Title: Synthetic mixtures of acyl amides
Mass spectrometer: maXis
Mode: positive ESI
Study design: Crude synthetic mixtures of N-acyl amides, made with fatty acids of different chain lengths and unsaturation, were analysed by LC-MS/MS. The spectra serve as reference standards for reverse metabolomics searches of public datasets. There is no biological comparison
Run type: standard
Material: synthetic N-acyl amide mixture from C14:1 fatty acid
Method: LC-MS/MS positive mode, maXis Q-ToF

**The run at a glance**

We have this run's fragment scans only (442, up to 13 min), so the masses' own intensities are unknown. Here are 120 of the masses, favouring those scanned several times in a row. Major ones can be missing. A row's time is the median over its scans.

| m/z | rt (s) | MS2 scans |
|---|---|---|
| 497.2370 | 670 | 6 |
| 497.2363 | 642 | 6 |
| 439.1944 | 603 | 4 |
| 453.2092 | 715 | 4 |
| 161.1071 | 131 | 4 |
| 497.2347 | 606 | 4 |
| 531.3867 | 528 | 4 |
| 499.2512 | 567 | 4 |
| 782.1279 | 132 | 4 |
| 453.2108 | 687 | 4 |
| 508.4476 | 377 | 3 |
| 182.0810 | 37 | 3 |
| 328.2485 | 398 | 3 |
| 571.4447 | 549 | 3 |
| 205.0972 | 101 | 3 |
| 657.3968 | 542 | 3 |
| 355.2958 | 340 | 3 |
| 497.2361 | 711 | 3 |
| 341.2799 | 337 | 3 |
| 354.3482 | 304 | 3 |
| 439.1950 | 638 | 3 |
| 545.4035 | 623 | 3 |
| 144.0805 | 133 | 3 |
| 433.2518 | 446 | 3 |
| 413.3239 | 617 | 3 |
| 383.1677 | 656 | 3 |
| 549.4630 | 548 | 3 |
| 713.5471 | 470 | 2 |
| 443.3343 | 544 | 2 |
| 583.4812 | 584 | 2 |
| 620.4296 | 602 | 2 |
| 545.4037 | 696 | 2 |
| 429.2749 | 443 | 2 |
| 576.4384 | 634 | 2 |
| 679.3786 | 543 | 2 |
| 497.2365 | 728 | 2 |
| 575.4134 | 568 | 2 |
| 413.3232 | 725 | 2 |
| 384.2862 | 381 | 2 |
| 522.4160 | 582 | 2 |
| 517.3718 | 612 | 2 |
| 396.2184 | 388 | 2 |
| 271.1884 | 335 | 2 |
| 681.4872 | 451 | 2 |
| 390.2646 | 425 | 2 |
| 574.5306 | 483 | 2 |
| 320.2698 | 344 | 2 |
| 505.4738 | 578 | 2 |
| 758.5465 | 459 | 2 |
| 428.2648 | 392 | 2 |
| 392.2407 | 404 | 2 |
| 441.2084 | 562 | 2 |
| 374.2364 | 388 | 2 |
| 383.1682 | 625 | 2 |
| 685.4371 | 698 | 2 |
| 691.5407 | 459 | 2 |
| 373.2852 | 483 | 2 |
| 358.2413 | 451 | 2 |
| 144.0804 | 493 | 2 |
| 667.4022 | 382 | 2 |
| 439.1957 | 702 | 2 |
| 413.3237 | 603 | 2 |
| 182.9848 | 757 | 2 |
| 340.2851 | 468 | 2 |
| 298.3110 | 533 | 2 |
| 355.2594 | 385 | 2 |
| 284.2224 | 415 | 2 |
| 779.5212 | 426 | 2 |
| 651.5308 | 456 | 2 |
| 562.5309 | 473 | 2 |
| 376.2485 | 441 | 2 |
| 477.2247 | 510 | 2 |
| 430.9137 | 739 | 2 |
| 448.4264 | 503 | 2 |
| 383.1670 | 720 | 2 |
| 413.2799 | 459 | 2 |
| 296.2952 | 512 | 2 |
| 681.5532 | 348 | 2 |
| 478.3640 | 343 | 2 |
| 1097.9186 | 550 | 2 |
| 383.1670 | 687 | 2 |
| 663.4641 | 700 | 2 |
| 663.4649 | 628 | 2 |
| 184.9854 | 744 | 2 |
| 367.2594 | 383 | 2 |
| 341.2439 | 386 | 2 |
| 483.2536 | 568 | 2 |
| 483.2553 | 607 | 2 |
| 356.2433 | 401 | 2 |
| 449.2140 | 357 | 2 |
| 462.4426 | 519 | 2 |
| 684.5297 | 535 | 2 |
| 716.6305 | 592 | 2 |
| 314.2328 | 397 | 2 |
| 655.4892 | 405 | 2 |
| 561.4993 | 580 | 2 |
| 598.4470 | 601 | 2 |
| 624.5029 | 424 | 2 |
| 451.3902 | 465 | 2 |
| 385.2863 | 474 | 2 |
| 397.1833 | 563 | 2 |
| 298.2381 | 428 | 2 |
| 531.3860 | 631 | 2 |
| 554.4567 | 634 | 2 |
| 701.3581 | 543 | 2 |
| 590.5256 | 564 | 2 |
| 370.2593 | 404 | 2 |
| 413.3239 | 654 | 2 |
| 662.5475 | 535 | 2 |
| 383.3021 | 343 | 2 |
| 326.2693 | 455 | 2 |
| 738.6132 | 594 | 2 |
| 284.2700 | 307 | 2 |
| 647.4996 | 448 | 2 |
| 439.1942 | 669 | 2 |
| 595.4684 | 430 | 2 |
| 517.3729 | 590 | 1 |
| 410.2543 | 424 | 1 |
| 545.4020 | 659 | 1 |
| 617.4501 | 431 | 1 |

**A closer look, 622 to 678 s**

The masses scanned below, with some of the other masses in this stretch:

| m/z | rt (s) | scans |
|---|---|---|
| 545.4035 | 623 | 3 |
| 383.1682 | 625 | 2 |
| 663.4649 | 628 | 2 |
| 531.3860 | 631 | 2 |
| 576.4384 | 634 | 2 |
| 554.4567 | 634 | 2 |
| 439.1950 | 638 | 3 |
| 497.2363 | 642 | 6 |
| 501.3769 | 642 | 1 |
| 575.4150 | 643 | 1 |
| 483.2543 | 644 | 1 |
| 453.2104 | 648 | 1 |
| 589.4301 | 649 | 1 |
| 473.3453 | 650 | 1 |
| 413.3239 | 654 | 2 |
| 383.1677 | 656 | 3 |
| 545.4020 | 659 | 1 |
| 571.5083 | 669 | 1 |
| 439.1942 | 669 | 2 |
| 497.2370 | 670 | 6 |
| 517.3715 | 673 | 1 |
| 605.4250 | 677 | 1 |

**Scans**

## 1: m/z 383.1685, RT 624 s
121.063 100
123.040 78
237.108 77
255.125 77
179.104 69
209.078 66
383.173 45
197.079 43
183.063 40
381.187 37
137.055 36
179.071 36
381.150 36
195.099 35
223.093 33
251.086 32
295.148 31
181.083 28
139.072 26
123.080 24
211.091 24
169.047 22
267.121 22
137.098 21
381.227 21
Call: C17H28NaO8+; most likely C17H28O8 as [M+Na]+. No structure assigned. Estimated probability 0.84.
Peak assignments: m/z 123.080 C8H11O+; m/z 139.072 C6H12NaO2+; m/z 169.047 C6H10NaO4+; m/z 179.104 C9H16NaO2+; m/z 181.083 C8H14NaO3+; m/z 183.063 C7H12NaO4+; m/z 195.099 C9H16NaO3+; m/z 197.079 C8H14NaO4+; m/z 209.078 C9H14NaO4+; m/z 223.093 C10H16NaO4+; m/z 237.108 C11H18NaO4+; m/z 267.121 C14H19O5+

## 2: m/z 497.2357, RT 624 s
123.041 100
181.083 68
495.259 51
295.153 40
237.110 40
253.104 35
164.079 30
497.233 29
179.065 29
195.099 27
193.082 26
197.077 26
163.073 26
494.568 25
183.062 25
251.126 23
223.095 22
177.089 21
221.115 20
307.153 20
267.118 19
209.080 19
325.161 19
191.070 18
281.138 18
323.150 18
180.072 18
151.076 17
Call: C23H38NaO10+; most likely C23H38O10 as [M+Na]+. No structure assigned. A better scan would help confirm this. Estimated probability 0.73.
Peak assignments: m/z 163.073 C8H12NaO2+; m/z 177.089 C9H14NaO2+; m/z 181.083 C8H14NaO3+; m/z 183.062 C7H12NaO4+; m/z 191.070 C11H11O3+; m/z 195.099 C9H16NaO3+; m/z 197.077 C8H14NaO4+; m/z 209.080 C11H13O4+; m/z 223.095 C12H15O4+; m/z 237.110 C11H18NaO4+; m/z 251.126 C14H19O4+; m/z 253.104 C11H18NaO5+; m/z 281.138 C15H21O5+; m/z 295.153 C16H23O5+; m/z 307.153 C17H23O5+; m/z 325.161 C15H26NaO6+; m/z 497.233 C23H38NaO10+ precursor

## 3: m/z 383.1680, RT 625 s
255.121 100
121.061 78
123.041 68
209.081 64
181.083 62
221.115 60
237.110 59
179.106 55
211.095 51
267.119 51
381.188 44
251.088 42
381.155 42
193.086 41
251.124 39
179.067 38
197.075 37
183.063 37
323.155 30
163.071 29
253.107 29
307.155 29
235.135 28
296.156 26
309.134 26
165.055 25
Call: C17H28NaO8+; most likely C17H28O8 as [M+Na]+. No structure assigned. Estimated probability 0.84.
Peak assignments: m/z 121.061 C6H10NaO+; m/z 165.055 C9H9O3+; m/z 179.067 C8H12NaO3+; m/z 179.106 C11H15O2+; m/z 181.083 C8H14NaO3+; m/z 183.063 C7H12NaO4+; m/z 193.086 C11H13O3+; m/z 211.095 C11H15O4+; m/z 221.115 C11H18NaO3+; m/z 237.110 C11H18NaO4+; m/z 251.088 C11H16NaO5+; m/z 251.124 C12H20NaO4+; m/z 253.107 C13H17O5+; m/z 255.121 C13H19O5+; m/z 267.119 C12H20NaO5+

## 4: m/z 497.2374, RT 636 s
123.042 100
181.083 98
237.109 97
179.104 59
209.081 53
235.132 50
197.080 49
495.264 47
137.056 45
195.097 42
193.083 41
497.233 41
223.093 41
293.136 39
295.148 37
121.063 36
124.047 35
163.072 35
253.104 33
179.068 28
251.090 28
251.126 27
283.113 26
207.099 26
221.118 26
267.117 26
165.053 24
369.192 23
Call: C23H38NaO10+; most likely C23H38O10 as [M+Na]+. No structure assigned. A better scan would help confirm this. Estimated probability 0.80.
Peak assignments: m/z 121.063 C6H10NaO+; m/z 163.072 C8H12NaO2+; m/z 179.068 C8H12NaO3+; m/z 179.104 C9H16NaO2+; m/z 181.083 C8H14NaO3+; m/z 193.083 C9H14NaO3+; m/z 197.080 C10H13O4+; m/z 207.099 C10H16NaO3+; m/z 209.081 C11H13O4+; m/z 223.093 C10H16NaO4+; m/z 235.132 C14H19O3+; m/z 237.109 C11H18NaO4+; m/z 251.090 C13H15O5+; m/z 251.126 C12H20NaO4+; m/z 253.104 C11H18NaO5+; m/z 267.117 C21H15+; m/z 283.113 C12H20NaO6+; m/z 293.136 C14H22NaO5+; m/z 497.233 C23H38NaO10+ precursor

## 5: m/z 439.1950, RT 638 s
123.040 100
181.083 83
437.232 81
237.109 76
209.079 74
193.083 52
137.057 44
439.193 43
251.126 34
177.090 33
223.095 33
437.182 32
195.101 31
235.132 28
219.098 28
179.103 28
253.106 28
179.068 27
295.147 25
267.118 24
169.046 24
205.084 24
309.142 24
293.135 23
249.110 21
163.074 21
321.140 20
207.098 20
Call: Losses from the precursor: C6H10O4 to 293.135.

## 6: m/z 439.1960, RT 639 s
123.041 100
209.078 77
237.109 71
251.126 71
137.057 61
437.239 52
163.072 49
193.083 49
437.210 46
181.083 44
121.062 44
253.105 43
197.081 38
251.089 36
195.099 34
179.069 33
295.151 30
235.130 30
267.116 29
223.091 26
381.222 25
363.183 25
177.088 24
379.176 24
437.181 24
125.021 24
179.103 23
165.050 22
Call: Ranked ion formulas (unconfirmed): C19H33N2NaO6P+, score 0.08.

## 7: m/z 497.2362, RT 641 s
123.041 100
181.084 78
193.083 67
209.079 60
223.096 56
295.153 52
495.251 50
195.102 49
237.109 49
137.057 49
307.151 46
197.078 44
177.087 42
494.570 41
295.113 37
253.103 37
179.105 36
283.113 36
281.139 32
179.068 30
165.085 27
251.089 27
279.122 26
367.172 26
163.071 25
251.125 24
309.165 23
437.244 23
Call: Tentative composition C23H38NaO10+. Estimated probability 0.67.
Peak assignments: m/z 137.057 C6H10NaO2+; m/z 179.068 C8H12NaO3+; m/z 179.105 C9H16NaO2+; m/z 193.083 C9H14NaO3+; m/z 195.102 C11H15O3+; m/z 197.078 C8H14NaO4+; m/z 209.079 C9H14NaO4+; m/z 223.096 C12H15O4+; m/z 237.109 C11H18NaO4+; m/z 251.089 C11H16NaO5+; m/z 251.125 C12H20NaO4+; m/z 279.122 C15H19O5+; m/z 295.113 C13H20NaO6+; m/z 295.153 C16H23O5+; m/z 307.151 C15H24NaO5+; m/z 309.165 C15H26NaO5+; m/z 367.172 C17H28NaO7+

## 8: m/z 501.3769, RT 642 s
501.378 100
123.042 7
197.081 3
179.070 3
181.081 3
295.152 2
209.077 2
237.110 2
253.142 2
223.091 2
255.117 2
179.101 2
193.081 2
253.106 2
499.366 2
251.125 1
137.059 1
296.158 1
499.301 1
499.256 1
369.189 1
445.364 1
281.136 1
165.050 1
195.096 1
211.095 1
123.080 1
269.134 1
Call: By mass alone: 123.080 C8H11O+.

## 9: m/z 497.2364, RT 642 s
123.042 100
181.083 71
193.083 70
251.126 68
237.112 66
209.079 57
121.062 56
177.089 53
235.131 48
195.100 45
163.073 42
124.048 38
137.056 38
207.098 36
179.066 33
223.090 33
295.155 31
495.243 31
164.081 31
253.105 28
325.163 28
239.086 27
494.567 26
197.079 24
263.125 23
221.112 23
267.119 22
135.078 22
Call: C23H38NaO10+; most likely C23H38O10 as [M+Na]+. No structure assigned. A better scan would help confirm this. Estimated probability 0.87.
Peak assignments: m/z 121.062 C6H10NaO+; m/z 135.078 C7H12NaO+; m/z 163.073 C8H12NaO2+; m/z 177.089 C9H14NaO2+; m/z 181.083 C8H14NaO3+; m/z 193.083 C9H14NaO3+; m/z 197.079 C10H13O4+; m/z 207.098 C10H16NaO3+; m/z 235.131 C14H19O3+; m/z 237.112 C13H17O4+; m/z 239.086 C19H11+; m/z 251.126 C14H19O4+; m/z 253.105 C13H17O5+; m/z 263.125 C13H20NaO4+; m/z 267.119 C12H20NaO5+

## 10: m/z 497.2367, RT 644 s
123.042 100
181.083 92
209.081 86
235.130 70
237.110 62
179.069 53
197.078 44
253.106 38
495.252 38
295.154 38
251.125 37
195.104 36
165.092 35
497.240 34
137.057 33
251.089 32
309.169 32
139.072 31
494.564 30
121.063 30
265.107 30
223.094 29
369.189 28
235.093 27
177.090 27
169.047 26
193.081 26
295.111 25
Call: Tentative composition C23H38NaO10+. Estimated probability 0.67.
Peak assignments: m/z 137.057 C6H10NaO2+; m/z 139.072 C6H12NaO2+; m/z 169.047 C6H10NaO4+; m/z 177.090 C11H13O2+; m/z 179.069 C10H11O3+; m/z 181.083 C8H14NaO3+; m/z 197.078 C8H14NaO4+; m/z 209.081 C11H13O4+; m/z 223.094 C10H16NaO4+; m/z 235.093 C11H16NaO4+; m/z 235.130 C12H20NaO3+; m/z 237.110 C11H18NaO4+; m/z 251.089 C11H16NaO5+; m/z 251.125 C12H20NaO4+; m/z 253.106 C13H17O5+; m/z 265.107 C14H17O5+; m/z 295.154 C16H23O5+; m/z 309.169 C17H25O5+; m/z 369.189 C19H29O7+; m/z 497.240 C23H38NaO10+ precursor

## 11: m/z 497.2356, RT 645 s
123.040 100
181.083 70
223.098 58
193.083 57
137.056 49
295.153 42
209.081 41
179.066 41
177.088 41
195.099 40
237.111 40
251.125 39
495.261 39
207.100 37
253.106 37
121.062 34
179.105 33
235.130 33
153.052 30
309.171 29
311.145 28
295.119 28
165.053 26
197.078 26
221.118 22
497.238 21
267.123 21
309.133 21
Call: C23H38NaO10+; most likely C23H38O10 as [M+Na]+. No structure assigned. A better scan would help confirm this. Estimated probability 0.85.
Peak assignments: m/z 121.062 C6H10NaO+; m/z 153.052 C6H10NaO3+; m/z 165.053 C9H9O3+; m/z 177.088 C9H14NaO2+; m/z 179.066 C8H12NaO3+; m/z 179.105 C11H15O2+; m/z 181.083 C8H14NaO3+; m/z 193.083 C9H14NaO3+; m/z 195.099 C9H16NaO3+; m/z 197.078 C8H14NaO4+; m/z 207.100 C12H15O3+; m/z 209.081 C11H13O4+; m/z 235.130 C12H20NaO3+; m/z 237.111 C13H17O4+; m/z 251.125 C12H20NaO4+; m/z 253.106 C13H17O5+; m/z 267.123 C14H19O5+; m/z 295.153 C16H23O5+; m/z 309.133 C16H21O6+; m/z 311.145 C14H24NaO6+; m/z 497.238 C23H38NaO10+ precursor

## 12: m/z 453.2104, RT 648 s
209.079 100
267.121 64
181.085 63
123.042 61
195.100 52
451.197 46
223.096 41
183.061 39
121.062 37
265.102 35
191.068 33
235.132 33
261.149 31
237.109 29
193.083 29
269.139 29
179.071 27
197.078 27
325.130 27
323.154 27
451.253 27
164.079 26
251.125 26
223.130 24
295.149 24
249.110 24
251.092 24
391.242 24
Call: Tentative composition C21H34NaO9+. Estimated probability 0.56.
Peak assignments: m/z 121.062 C6H10NaO+; m/z 181.085 C10H13O3+; m/z 191.068 C9H12NaO3+; m/z 193.083 C9H14NaO3+; m/z 195.100 C11H15O3+; m/z 197.078 C8H14NaO4+; m/z 209.079 C11H13O4+; m/z 223.096 C12H15O4+; m/z 223.130 C11H20NaO3+; m/z 235.132 C14H19O3+; m/z 237.109 C11H18NaO4+; m/z 249.110 C12H18NaO4+; m/z 251.125 C12H20NaO4+; m/z 261.149 C16H21O3+; m/z 267.121 C12H20NaO5+; m/z 269.139 C14H21O5+

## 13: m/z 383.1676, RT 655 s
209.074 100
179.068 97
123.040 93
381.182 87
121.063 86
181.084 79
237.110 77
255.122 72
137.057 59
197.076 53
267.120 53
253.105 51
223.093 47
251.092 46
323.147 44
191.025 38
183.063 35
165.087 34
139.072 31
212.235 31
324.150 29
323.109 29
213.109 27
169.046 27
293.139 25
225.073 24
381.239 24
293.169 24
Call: C17H28NaO8+; most likely C17H28O8 as [M+Na]+. No structure assigned. A better scan would help confirm this. Estimated probability 0.83.
Peak assignments: m/z 137.057 C6H10NaO2+; m/z 139.072 C6H12NaO2+; m/z 169.046 C6H10NaO4+; m/z 179.068 C8H12NaO3+; m/z 181.084 C10H13O3+; m/z 183.063 C7H12NaO4+; m/z 213.109 C9H18NaO4+; m/z 223.093 C10H16NaO4+; m/z 225.073 C9H14NaO5+; m/z 237.110 C11H18NaO4+; m/z 253.105 C11H18NaO5+; m/z 255.122 C13H19O5+; m/z 267.120 C12H20NaO5+; m/z 323.109 C14H20NaO7+; m/z 323.147 C17H23O6+

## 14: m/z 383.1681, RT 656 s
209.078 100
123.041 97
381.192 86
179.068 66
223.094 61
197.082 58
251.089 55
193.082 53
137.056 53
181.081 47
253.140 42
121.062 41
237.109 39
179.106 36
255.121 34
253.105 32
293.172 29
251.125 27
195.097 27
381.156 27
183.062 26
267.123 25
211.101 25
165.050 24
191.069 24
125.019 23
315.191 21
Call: C17H28NaO8+; most likely C17H28O8 as [M+Na]+. No structure assigned. Estimated probability 0.86.
Peak assignments: m/z 121.062 C6H10NaO+; m/z 137.056 C6H10NaO2+; m/z 179.106 C11H15O2+; m/z 183.062 C7H12NaO4+; m/z 191.069 C11H11O3+; m/z 209.078 C9H14NaO4+; m/z 223.094 C10H16NaO4+; m/z 237.109 C11H18NaO4+; m/z 251.089 C11H16NaO5+; m/z 251.125 C12H20NaO4+; m/z 253.105 C13H17O5+; m/z 253.140 C12H22NaO4+; m/z 255.121 C11H20NaO5+; m/z 267.123 C14H19O5+; m/z 293.172 C15H26NaO4+

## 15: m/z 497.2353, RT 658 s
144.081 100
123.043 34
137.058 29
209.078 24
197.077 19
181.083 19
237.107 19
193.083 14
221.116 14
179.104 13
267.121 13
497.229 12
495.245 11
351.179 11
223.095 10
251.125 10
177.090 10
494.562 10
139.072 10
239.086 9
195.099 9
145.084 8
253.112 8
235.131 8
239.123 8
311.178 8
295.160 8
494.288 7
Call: Tentative composition C23H38NaO10+. A better scan would help confirm this.

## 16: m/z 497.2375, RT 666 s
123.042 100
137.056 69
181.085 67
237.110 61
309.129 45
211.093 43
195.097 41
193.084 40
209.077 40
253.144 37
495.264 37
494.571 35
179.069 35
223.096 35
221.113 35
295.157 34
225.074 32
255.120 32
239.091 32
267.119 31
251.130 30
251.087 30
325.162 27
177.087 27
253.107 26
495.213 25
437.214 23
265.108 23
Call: C23H38NaO10+; most likely C23H38O10 as [M+Na]+. No structure assigned. A better scan would help confirm this. Estimated probability 0.83.
Peak assignments: m/z 137.056 C6H10NaO2+; m/z 181.085 C10H13O3+; m/z 193.084 C11H13O3+; m/z 209.077 C9H14NaO4+; m/z 211.093 C9H16NaO4+; m/z 223.096 C12H15O4+; m/z 225.074 C9H14NaO5+; m/z 237.110 C13H17O4+; m/z 239.091 C12H15O5+; m/z 251.087 C11H16NaO5+; m/z 253.107 C13H17O5+; m/z 255.120 C11H20NaO5+; m/z 265.108 C14H17O5+; m/z 267.119 C12H20NaO5+; m/z 309.129 C14H22NaO6+; m/z 437.214 C21H34NaO8+

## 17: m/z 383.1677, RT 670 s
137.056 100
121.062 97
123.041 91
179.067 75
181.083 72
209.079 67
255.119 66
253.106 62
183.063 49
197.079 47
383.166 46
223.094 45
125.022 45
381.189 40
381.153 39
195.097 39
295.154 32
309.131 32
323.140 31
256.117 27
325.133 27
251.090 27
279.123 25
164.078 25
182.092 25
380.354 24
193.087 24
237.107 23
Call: C17H28NaO8+; most likely C17H28O8 as [M+Na]+. No structure assigned. A better scan would help confirm this. Estimated probability 0.83.
Peak assignments: m/z 121.062 C6H10NaO+; m/z 125.022 C6H5O3+; m/z 137.056 C6H10NaO2+; m/z 179.067 C8H12NaO3+; m/z 181.083 C8H14NaO3+; m/z 182.092 C10H14O3+•; m/z 183.063 C7H12NaO4+; m/z 197.079 C8H14NaO4+; m/z 209.079 C9H14NaO4+; m/z 223.094 C10H16NaO4+; m/z 253.106 C13H17O5+; m/z 255.119 C11H20NaO5+; m/z 279.123 C15H19O5+; m/z 295.154 C16H23O5+; m/z 383.166 C17H28NaO8+ precursor

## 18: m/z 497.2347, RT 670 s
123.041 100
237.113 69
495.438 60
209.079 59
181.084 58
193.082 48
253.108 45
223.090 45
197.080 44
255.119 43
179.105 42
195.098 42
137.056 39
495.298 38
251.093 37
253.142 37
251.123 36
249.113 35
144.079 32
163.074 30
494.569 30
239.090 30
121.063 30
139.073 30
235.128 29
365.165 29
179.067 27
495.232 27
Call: Tentative composition C23H38NaO10+. A better scan would help confirm this. Estimated probability 0.53.
Peak assignments: m/z 137.056 C6H10NaO2+; m/z 139.073 C6H12NaO2+; m/z 179.067 C8H12NaO3+; m/z 179.105 C9H16NaO2+; m/z 181.084 C10H13O3+; m/z 193.082 C9H14NaO3+; m/z 195.098 C9H16NaO3+; m/z 197.080 C10H13O4+; m/z 209.079 C9H14NaO4+; m/z 239.090 C12H15O5+; m/z 253.142 C14H21O4+; m/z 255.119 C11H20NaO5+

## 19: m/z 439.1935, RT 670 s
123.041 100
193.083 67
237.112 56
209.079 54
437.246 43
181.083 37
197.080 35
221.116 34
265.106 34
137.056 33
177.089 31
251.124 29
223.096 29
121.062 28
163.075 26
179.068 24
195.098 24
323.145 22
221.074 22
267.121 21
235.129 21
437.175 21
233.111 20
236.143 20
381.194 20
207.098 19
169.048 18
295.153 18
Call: Ranked ion formulas (unconfirmed): C20H32NaO9+, score 0.14.

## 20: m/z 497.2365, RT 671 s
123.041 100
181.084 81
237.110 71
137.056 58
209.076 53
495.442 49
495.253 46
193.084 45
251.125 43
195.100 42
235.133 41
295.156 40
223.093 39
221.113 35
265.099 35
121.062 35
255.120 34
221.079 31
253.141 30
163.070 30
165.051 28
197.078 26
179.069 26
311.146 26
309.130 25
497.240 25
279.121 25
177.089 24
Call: C23H38NaO10+; most likely C23H38O10 as [M+Na]+. No structure assigned. A better scan would help confirm this. Estimated probability 0.85.
Peak assignments: m/z 121.062 C6H10NaO+; m/z 165.051 C7H10NaO3+; m/z 177.089 C9H14NaO2+; m/z 179.069 C10H11O3+; m/z 181.084 C8H14NaO3+; m/z 197.078 C8H14NaO4+; m/z 221.079 C10H14NaO4+; m/z 223.093 C10H16NaO4+; m/z 235.133 C14H19O3+; m/z 237.110 C11H18NaO4+; m/z 251.125 C12H20NaO4+; m/z 253.141 C12H22NaO4+; m/z 255.120 C11H20NaO5+; m/z 265.099 C21H13+; m/z 279.121 C13H20NaO5+; m/z 309.130 C14H22NaO6+; m/z 311.146 C14H24NaO6+; m/z 497.240 C23H38NaO10+ precursor

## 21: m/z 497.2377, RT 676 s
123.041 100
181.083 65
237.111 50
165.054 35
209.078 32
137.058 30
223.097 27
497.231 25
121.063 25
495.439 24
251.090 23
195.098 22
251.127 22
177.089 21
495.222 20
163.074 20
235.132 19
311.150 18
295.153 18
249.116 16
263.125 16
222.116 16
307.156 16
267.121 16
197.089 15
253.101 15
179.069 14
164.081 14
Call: Tentative composition C23H38NaO10+. Estimated probability 0.67.
Peak assignments: m/z 121.063 C6H10NaO+; m/z 163.074 C10H11O2+; m/z 165.054 C9H9O3+; m/z 177.089 C9H14NaO2+; m/z 179.069 C10H11O3+; m/z 181.083 C8H14NaO3+; m/z 195.098 C9H16NaO3+; m/z 209.078 C9H14NaO4+; m/z 223.097 C12H15O4+; m/z 235.132 C14H19O3+; m/z 237.111 C13H17O4+; m/z 251.090 C13H15O5+; m/z 251.127 C14H19O4+; m/z 253.101 C20H13+; m/z 263.125 C13H20NaO4+; m/z 267.121 C14H19O5+; m/z 295.153 C16H23O5+; m/z 497.231 C23H38NaO10+ precursor

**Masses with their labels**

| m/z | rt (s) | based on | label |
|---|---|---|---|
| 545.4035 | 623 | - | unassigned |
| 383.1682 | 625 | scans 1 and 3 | probably C17H28O8 [M+Na]+ |
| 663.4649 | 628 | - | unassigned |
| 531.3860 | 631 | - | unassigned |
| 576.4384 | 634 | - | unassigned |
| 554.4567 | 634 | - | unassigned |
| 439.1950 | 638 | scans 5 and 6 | unassigned |
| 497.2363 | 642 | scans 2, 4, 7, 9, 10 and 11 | probably C23H38O10 [M+Na]+ |
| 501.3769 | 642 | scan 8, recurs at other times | unassigned (perhaps background, or a peak's tail) |
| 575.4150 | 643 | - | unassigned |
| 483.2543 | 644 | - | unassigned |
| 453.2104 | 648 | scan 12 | tentatively C21H34NaO9+ |
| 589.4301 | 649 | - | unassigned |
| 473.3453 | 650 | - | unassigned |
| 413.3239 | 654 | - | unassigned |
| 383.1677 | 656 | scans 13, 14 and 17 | probably C17H28O8 [M+Na]+ |
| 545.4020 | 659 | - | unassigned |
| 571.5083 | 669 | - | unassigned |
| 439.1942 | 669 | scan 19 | unassigned |
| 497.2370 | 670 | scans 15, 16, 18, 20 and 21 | probably C23H38O10 [M+Na]+ |
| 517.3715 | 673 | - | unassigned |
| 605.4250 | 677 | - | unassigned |